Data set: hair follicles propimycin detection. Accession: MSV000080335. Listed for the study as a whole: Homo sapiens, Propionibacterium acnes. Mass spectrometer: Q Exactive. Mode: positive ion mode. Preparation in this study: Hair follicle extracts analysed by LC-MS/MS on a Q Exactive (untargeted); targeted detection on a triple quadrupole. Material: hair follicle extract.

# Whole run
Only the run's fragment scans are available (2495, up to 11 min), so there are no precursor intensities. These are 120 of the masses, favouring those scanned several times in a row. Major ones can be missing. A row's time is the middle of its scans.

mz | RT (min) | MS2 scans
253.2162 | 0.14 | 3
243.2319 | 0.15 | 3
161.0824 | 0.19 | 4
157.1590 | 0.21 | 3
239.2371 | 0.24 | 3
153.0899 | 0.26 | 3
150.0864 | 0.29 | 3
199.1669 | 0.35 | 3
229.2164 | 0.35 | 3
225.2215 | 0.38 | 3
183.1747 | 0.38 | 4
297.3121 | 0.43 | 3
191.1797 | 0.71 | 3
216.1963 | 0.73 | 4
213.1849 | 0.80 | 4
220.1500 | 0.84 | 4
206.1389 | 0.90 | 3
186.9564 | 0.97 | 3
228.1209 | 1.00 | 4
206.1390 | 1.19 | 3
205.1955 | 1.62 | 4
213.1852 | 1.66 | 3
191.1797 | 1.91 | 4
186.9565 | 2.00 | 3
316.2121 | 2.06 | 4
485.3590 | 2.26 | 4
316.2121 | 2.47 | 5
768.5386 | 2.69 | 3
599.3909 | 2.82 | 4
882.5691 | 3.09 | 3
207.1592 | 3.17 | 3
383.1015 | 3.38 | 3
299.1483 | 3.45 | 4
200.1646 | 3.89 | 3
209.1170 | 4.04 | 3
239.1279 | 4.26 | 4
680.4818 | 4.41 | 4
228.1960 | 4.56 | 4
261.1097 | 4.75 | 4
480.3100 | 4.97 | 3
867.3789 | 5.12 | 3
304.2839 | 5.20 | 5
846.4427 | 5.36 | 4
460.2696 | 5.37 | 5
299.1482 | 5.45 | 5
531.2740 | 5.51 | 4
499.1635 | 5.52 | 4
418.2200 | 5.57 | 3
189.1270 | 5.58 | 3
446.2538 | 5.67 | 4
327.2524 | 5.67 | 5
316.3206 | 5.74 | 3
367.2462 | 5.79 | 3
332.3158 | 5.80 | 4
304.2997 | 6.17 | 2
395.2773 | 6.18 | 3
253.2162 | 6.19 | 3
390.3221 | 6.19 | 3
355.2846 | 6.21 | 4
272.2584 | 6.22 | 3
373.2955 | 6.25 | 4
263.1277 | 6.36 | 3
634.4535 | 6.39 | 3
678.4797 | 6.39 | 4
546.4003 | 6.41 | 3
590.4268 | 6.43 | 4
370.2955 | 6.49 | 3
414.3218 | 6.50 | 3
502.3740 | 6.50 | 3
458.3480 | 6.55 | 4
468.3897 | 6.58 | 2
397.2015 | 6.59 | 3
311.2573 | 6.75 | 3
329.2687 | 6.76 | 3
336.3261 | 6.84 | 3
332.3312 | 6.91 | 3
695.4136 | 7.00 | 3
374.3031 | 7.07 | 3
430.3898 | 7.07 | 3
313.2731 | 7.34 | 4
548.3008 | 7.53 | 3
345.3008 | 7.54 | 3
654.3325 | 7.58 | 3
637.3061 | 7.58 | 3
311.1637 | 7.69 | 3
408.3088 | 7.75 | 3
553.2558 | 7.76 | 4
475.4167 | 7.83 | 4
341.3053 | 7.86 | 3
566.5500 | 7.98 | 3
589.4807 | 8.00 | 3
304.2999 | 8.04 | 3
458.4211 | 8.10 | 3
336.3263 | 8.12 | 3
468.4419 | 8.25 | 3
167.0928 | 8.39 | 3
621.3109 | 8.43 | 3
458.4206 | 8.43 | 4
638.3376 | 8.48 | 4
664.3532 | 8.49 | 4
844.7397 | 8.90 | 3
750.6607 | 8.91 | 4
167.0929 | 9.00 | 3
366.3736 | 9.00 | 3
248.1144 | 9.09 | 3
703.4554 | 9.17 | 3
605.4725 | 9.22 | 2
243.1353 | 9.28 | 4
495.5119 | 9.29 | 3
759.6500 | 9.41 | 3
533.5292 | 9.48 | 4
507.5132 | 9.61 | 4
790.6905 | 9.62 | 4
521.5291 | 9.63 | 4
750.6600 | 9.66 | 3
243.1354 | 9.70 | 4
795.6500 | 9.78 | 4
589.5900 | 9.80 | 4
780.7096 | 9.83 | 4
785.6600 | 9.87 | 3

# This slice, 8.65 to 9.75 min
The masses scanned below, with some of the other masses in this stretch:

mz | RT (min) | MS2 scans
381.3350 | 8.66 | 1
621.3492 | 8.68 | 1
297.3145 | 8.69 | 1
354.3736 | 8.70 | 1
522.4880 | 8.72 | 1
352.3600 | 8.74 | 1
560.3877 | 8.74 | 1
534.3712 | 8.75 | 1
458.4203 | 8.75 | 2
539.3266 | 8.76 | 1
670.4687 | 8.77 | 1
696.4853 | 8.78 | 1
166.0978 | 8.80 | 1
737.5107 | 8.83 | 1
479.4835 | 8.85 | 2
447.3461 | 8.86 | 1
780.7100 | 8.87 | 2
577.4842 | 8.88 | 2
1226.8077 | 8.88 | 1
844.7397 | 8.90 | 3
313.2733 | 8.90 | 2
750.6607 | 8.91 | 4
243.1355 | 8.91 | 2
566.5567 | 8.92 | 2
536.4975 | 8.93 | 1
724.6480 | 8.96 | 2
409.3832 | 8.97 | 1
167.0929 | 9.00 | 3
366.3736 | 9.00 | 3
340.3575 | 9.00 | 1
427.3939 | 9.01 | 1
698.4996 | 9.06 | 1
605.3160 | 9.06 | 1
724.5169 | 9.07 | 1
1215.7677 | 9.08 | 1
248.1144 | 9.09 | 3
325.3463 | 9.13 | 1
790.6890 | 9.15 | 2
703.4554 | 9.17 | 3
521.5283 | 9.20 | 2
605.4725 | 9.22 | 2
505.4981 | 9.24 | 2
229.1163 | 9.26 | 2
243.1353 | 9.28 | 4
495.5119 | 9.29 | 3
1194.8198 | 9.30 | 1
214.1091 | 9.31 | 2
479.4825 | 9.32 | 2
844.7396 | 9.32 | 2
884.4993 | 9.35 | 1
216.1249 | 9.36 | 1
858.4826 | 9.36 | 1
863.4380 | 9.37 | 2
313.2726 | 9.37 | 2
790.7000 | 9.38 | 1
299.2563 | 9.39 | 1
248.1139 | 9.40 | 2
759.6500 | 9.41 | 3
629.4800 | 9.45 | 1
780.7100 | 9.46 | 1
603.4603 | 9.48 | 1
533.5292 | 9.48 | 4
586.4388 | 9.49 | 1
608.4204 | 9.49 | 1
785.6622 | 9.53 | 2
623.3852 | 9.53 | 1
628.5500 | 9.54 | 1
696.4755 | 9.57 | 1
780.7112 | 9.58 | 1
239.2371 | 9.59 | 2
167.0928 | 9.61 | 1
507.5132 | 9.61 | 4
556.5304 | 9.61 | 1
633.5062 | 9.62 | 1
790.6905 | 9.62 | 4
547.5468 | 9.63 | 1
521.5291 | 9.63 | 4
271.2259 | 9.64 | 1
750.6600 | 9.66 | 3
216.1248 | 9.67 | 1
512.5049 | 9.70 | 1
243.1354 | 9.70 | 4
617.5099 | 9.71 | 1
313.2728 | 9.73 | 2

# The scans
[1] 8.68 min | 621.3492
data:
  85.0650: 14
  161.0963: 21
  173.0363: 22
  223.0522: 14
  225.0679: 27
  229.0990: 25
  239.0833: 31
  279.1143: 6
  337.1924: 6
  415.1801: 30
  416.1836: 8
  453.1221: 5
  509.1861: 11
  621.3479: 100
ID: Fragments with one fitting formula: 85.0650 C5H9O+.

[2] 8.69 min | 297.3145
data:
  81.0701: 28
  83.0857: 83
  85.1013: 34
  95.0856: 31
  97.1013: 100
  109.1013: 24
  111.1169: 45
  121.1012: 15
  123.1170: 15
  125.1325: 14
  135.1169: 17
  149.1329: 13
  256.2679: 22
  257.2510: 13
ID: Tentative composition C20H41O+.

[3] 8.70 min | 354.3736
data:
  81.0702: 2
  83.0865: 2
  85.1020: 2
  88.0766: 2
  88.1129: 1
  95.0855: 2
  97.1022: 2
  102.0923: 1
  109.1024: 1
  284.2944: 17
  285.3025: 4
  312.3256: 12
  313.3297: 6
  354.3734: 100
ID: Precursor loses C3H6 to 312.3256. Likely formula C23H47NO ([M+H]+, ion C23H48NO+).

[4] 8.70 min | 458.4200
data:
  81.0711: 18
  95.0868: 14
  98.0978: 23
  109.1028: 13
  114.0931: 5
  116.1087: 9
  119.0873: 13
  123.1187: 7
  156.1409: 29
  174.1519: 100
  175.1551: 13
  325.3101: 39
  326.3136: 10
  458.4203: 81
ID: Composition C27H56NO4+; not identified further. A better scan would help confirm this.

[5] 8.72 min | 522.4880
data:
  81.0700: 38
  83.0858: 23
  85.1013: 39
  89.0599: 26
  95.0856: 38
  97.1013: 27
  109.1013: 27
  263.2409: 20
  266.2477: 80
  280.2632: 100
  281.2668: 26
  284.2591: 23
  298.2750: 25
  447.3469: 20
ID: Composition C33H64NO3+; not identified further.

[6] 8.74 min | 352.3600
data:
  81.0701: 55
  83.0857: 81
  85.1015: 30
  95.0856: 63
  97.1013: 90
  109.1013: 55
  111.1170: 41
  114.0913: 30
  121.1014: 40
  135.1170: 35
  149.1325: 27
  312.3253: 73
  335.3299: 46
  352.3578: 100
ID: Fragments with one fitting formula: 109.1013 C8H13+, 97.1013 C7H13+, 95.0856 C7H11+, 83.0857 C6H11+, 81.0701 C6H9+.

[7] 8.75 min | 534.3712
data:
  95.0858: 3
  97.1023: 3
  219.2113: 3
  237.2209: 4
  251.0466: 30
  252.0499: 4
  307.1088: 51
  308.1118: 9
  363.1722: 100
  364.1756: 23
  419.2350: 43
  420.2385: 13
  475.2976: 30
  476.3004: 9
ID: Precursor loses C3H9N to 475.2976. Likely formula C31H49O4P ([M+NH4]+, ion C31H53NO4P+).
Chance of each structure for C31H49O4P [M+NH4]+: CC(C)OP(=O)(Oc1ccc(C(C)(C)C)cc1C(C)(C)C)Oc1ccc(C(C)(C)C)cc1C(C)(C)C (in silico), p=9%; CCCOP(=O)(Oc1ccc(C(C)(C)C)cc1C(C)(C)C)Oc1ccc(C(C)(C)C)cc1C(C)(C)C (in silico), p=7%; not listed, p=84%

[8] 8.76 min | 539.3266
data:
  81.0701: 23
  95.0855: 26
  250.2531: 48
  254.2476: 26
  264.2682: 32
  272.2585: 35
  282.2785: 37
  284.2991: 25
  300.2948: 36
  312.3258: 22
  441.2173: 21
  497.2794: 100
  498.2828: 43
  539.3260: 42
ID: Appears at about the same time as scan 7, and the two masses fit one molecule, C31H49O4P, as [M+NH4]+ there and [M+Na]+ here. The ion is then C31H49NaO4P+.

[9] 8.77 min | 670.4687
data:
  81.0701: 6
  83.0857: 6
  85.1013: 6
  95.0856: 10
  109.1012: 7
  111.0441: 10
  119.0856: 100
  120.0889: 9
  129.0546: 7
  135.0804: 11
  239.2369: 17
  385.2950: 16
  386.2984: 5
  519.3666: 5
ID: Likely formula C40H60O7 ([M+NH4]+, ion C40H64NO7+).

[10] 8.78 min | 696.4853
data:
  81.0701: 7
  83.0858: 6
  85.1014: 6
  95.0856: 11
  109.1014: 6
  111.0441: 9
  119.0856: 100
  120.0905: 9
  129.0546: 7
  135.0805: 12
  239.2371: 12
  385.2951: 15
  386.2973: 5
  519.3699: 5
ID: Fragments with one fitting formula: 119.0856 C9H11+, 109.1014 C8H13+, 95.0856 C7H11+, 83.0858 C6H11+, 81.0701 C6H9+.

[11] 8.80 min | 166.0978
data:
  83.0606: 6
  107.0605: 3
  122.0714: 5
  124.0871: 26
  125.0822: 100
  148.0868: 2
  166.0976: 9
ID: Precursor loses C2H2O to 124.0871. Composition C8H12N3O+; not identified further. A better scan would help confirm this.

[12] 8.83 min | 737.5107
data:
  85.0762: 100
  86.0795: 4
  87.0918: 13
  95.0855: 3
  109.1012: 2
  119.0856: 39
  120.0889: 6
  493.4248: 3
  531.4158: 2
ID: Fragments with one fitting formula: 119.0856 C9H11+, 87.0918 C4H11N2+, 85.0762 C4H9N2+.

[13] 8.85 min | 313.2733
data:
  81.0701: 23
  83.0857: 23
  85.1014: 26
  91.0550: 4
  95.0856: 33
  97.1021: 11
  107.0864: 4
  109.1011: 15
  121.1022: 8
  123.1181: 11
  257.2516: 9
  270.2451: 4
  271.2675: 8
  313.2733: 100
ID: Tentatively the lipid MG 16:0 (C19H38O4, [M+H-H2O]+).

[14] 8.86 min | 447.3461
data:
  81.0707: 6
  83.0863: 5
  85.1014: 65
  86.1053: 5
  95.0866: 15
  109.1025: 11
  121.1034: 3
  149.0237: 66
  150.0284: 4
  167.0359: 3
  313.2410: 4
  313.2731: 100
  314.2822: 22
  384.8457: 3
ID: Likely formula C28H46O4 ([M+H]+, ion C28H47O4+).

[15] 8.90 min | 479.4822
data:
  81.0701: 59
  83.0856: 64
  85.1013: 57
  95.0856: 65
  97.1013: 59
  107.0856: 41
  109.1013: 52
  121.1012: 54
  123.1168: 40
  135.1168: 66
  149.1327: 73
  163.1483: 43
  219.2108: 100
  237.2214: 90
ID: Likely formula C32H62O2 ([M+H]+, ion C32H63O2+). Class: Fatty Acyls.

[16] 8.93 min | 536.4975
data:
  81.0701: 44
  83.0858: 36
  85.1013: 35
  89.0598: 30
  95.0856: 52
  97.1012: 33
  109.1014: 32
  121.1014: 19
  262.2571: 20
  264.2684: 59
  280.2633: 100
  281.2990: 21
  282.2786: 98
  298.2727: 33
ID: Fragments with one fitting formula: 97.1012 C7H13+, 95.0856 C7H11+, 85.1013 C6H13+, 83.0858 C6H11+, 81.0701 C6H9+.

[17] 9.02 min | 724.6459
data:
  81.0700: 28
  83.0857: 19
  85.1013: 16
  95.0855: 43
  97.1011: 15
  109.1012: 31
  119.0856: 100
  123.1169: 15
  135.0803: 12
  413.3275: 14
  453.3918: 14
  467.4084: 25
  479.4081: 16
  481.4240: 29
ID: Level 3: TG 41:1 | C44H82O6 | [M+NH4]+.

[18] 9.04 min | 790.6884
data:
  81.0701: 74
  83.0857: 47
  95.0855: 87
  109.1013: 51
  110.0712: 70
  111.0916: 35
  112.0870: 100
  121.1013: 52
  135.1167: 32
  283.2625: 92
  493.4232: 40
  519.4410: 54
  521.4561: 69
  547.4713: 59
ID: [M+NH4]+ of TG 46:3, C49H88O6 (rule-based lipid annotation). Sum composition; the individual chains are not resolved.

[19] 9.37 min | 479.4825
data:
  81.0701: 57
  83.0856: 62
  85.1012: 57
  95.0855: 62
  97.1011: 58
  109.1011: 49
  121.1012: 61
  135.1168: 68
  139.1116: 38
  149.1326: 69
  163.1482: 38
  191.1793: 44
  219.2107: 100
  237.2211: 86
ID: Likely formula C32H62O2 ([M+H]+, ion C32H63O2+). Class: Fatty Acyls.

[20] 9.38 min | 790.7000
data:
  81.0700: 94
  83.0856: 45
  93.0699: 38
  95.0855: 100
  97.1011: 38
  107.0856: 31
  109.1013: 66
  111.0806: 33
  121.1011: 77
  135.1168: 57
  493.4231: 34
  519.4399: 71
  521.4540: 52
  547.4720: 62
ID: Fragments with one fitting formula: 109.1013 C8H13+, 97.1011 C7H13+, 95.0855 C7H11+, 83.0856 C6H11+, 81.0700 C6H9+.

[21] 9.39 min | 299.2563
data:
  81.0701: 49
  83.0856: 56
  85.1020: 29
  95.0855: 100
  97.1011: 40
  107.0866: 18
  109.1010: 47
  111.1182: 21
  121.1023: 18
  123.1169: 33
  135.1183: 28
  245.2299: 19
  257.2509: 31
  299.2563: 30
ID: Tentative composition C18H35O3+.

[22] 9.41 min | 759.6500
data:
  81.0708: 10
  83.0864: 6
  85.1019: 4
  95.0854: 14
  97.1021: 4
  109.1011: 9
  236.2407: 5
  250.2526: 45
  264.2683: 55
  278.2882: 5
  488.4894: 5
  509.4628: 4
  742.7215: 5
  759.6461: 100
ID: Tentative composition C46H88NaO6+. A better scan would help confirm this.

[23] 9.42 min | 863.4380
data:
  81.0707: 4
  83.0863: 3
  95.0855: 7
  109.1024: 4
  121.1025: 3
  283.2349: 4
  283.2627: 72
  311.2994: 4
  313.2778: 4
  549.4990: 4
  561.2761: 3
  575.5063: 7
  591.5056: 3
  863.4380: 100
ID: Tentative composition C43H68NaO16+. A better scan would help confirm this.

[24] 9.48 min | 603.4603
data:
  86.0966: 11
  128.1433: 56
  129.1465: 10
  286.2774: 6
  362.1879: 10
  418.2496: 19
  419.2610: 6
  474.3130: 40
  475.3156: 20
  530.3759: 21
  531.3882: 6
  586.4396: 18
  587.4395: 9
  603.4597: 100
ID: Fragments with one fitting formula: 128.1433 C8H18N+, 86.0966 C5H12N+. Often a marker: 86.0966 (leucine or isoleucine immonium); isomers are possible.

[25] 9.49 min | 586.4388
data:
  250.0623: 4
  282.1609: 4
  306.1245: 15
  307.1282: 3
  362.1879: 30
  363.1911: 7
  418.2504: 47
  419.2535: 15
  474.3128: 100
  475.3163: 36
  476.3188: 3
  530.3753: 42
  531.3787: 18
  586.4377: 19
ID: Precursor loses C4H8 to 530.3753. Likely formula C36H60NO3P ([M+H]+, ion C36H61NO3P+). Class: Benzene and substituted derivatives.
Chance of each structure for C36H60NO3P [M+H]+: CCCCN(CCCC)P(=O)(Oc1ccc(C(C)(C)C)cc1C(C)(C)C)Oc1ccc(C(C)(C)C)cc1C(C)(C)C (in silico), p=11%; CC(C)(C)c1cc(C(C)(C)C)c(OP(N)(=O)Oc2c(C(C)(C)C)cc(C(C)(C)C)cc2C(C)(C)C)c(C(C)(C)C)c1 (in silico), p=3%; not listed, p=86%

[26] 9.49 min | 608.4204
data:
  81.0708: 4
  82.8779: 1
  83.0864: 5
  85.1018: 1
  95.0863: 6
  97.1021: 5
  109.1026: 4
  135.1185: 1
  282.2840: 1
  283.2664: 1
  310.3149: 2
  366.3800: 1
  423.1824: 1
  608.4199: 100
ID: Appears at about the same time as scan 25, and together they fit one molecule, C36H60NO3P, as [M+H]+ there and [M+Na]+ here. The ion is then C36H60NNaO3P+.

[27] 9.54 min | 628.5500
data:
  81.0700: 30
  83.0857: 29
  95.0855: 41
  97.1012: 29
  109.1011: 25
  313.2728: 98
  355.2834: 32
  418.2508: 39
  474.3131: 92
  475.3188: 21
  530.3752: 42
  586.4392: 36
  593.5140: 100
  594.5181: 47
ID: Precursor loses H2O + NH3 to 593.5140. Tentative composition C37H74NO6+.

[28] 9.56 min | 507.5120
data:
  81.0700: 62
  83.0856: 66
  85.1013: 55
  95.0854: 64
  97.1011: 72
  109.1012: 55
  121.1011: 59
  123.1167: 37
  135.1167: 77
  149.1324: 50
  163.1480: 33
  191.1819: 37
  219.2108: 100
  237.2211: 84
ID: Likely formula C34H66O2 ([M+H]+, ion C34H67O2+).
Chance of each structure for C34H66O2 [M+H]+: CCCCCCCCC=CCCCCCC(=O)OCCCCCCCCCCCCCCCCCC (in silico), p=13%; not listed, p=87%

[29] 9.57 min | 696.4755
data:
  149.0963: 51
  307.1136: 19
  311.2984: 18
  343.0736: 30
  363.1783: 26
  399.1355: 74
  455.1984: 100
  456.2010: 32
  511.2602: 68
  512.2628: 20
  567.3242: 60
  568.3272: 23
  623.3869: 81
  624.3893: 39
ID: Fragments with one fitting formula: 149.0963 C10H13O+.

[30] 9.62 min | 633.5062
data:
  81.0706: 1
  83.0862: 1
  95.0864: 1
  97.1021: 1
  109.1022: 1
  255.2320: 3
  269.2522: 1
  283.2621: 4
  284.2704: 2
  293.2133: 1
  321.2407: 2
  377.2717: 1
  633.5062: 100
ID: Tentative composition C37H70NaO6+.

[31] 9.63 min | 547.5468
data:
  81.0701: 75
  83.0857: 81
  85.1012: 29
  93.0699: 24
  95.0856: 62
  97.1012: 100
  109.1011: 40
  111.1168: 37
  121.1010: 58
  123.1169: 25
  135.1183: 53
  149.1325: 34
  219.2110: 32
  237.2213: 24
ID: Fragments with one fitting formula: 109.1011 C8H13+, 97.1012 C7H13+, 95.0856 C7H11+, 83.0857 C6H11+, 81.0701 C6H9+. Ranked ion formulas (unconfirmed): C37H71O2+, score 0.48.

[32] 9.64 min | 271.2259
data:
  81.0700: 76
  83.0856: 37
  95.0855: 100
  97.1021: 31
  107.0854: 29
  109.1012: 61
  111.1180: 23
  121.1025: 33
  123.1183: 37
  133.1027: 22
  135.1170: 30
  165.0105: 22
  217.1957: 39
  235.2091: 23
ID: Fragments with one fitting formula: 109.1012 C8H13+, 95.0855 C7H11+, 83.0856 C6H11+, 81.0700 C6H9+. Ranked ion formulas (unconfirmed): C16H31O3+, score 0.46.

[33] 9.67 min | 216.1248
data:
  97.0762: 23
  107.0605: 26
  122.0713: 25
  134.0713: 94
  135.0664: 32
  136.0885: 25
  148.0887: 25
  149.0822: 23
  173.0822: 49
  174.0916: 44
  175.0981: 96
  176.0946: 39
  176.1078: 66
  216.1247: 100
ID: Tentative composition C11H14N5+. The call may need more than this one scan.

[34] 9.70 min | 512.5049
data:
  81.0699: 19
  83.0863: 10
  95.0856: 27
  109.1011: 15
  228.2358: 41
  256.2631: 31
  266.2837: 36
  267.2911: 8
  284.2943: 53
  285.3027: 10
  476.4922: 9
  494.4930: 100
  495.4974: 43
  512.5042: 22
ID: Precursor loses H2O to 494.4930. Tentatively the lipid Cer 32:0;O2 (C32H65NO3, [M+H]+).

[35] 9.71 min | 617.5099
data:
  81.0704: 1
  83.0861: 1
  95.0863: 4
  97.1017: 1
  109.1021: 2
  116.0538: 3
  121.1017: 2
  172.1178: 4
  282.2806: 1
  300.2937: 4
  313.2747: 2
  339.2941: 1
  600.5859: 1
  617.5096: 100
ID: Composition C37H70NaO5+; not identified further. Another ion of the same compound would help confirm this.

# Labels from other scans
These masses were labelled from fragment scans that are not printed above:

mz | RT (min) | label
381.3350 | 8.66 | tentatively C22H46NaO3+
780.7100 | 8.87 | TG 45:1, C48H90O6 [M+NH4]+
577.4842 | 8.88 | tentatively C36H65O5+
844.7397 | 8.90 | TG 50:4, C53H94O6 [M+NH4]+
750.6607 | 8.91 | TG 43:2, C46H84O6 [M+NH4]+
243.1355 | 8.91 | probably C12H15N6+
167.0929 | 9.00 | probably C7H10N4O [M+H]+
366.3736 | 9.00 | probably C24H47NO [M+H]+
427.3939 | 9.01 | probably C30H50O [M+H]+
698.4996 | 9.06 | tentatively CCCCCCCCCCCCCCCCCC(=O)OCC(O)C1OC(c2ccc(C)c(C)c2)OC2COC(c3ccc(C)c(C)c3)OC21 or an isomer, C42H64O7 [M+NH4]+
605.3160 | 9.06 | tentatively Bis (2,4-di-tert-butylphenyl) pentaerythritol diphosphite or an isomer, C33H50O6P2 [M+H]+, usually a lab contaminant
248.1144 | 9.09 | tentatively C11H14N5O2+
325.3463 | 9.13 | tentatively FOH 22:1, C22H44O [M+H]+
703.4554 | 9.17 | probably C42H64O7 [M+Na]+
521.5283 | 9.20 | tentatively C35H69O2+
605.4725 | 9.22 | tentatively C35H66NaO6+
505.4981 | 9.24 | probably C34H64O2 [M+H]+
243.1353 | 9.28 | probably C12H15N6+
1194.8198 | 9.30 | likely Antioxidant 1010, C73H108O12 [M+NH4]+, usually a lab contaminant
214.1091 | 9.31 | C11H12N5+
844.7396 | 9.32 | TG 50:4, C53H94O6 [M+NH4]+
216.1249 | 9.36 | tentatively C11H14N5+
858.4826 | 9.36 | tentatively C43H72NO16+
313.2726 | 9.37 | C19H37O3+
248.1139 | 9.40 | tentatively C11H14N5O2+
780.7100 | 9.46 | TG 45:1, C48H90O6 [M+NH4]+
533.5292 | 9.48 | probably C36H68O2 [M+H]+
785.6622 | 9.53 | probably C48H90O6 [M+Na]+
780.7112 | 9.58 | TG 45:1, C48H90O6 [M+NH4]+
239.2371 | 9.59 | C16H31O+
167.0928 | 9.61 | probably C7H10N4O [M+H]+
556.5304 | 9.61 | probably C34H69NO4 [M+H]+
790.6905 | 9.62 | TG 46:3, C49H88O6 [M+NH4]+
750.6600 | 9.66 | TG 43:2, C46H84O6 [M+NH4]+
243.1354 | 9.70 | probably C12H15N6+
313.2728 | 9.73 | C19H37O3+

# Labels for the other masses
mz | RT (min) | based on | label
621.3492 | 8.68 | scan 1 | unknown
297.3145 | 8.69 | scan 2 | tentatively C20H41O+
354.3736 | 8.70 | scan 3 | probably C23H47NO [M+H]+
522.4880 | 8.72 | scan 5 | C33H64NO3+
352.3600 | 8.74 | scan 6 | unknown
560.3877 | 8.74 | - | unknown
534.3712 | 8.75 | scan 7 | probably C31H49O4P [M+NH4]+
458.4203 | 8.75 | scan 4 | probably C27H56NO4+
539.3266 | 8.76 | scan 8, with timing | probably [M+Na]+ of the molecule that gives 534.3712 (C31H49O4P)
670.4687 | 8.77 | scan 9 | probably C40H60O7 [M+NH4]+
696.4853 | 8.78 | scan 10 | unknown
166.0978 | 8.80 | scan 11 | probably C8H12N3O+
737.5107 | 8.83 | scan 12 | unknown
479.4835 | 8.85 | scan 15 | probably C32H62O2 [M+H]+
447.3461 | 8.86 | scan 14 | probably C28H46O4 [M+H]+
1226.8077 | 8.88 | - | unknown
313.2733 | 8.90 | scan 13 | tentatively MG 16:0, C19H38O4 [M+H-H2O]+
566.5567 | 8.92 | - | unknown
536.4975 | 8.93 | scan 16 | unknown
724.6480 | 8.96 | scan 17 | TG 41:1, C44H82O6 [M+NH4]+
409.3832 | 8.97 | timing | probably [M+H-H2O]+ of the molecule that gives 427.3939 (C30H50O)
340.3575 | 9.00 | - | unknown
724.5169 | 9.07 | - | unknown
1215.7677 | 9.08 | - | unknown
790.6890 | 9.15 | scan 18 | TG 46:3, C49H88O6 [M+NH4]+
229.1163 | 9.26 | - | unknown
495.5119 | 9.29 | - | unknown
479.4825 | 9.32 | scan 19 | probably C32H62O2 [M+H]+
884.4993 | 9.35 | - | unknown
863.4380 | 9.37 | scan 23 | tentatively C43H68NaO16+
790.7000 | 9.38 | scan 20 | unknown
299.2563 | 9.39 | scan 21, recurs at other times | tentatively C18H35O3+ (perhaps background, or a peak's tail)
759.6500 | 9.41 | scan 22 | tentatively C46H88NaO6+
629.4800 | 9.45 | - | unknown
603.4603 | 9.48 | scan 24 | unknown
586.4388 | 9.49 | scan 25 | probably C36H60NO3P [M+H]+
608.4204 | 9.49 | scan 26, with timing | probably [M+Na]+ of the molecule that gives 586.4388 (C36H60NO3P)
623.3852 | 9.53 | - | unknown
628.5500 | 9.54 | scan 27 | tentatively C37H74NO6+
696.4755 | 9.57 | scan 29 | unknown
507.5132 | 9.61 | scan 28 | probably C34H66O2 [M+H]+
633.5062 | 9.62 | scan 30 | tentatively C37H70NaO6+
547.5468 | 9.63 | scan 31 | unknown
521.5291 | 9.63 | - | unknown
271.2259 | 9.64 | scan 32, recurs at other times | unknown (perhaps background, or a peak's tail)
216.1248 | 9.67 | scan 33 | tentatively C11H14N5+
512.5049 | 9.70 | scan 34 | tentatively Cer 32:0;O2, C32H65NO3 [M+H]+
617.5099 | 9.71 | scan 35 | probably C37H70NaO5+

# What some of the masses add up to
- At 8.75 min, 2 masses probably come from one molecule, C31H49O4P: 534.3712 [M+NH4]+ and 539.3266 [M+Na]+.
- At 9.01 min, 2 masses probably come from one molecule, C30H50O: 427.3939 [M+H]+ and 409.3832 [M+H-H2O]+.
- At 9.49 min, 2 masses probably come from one molecule, C36H60NO3P: 586.4388 [M+H]+ and 608.4204 [M+Na]+.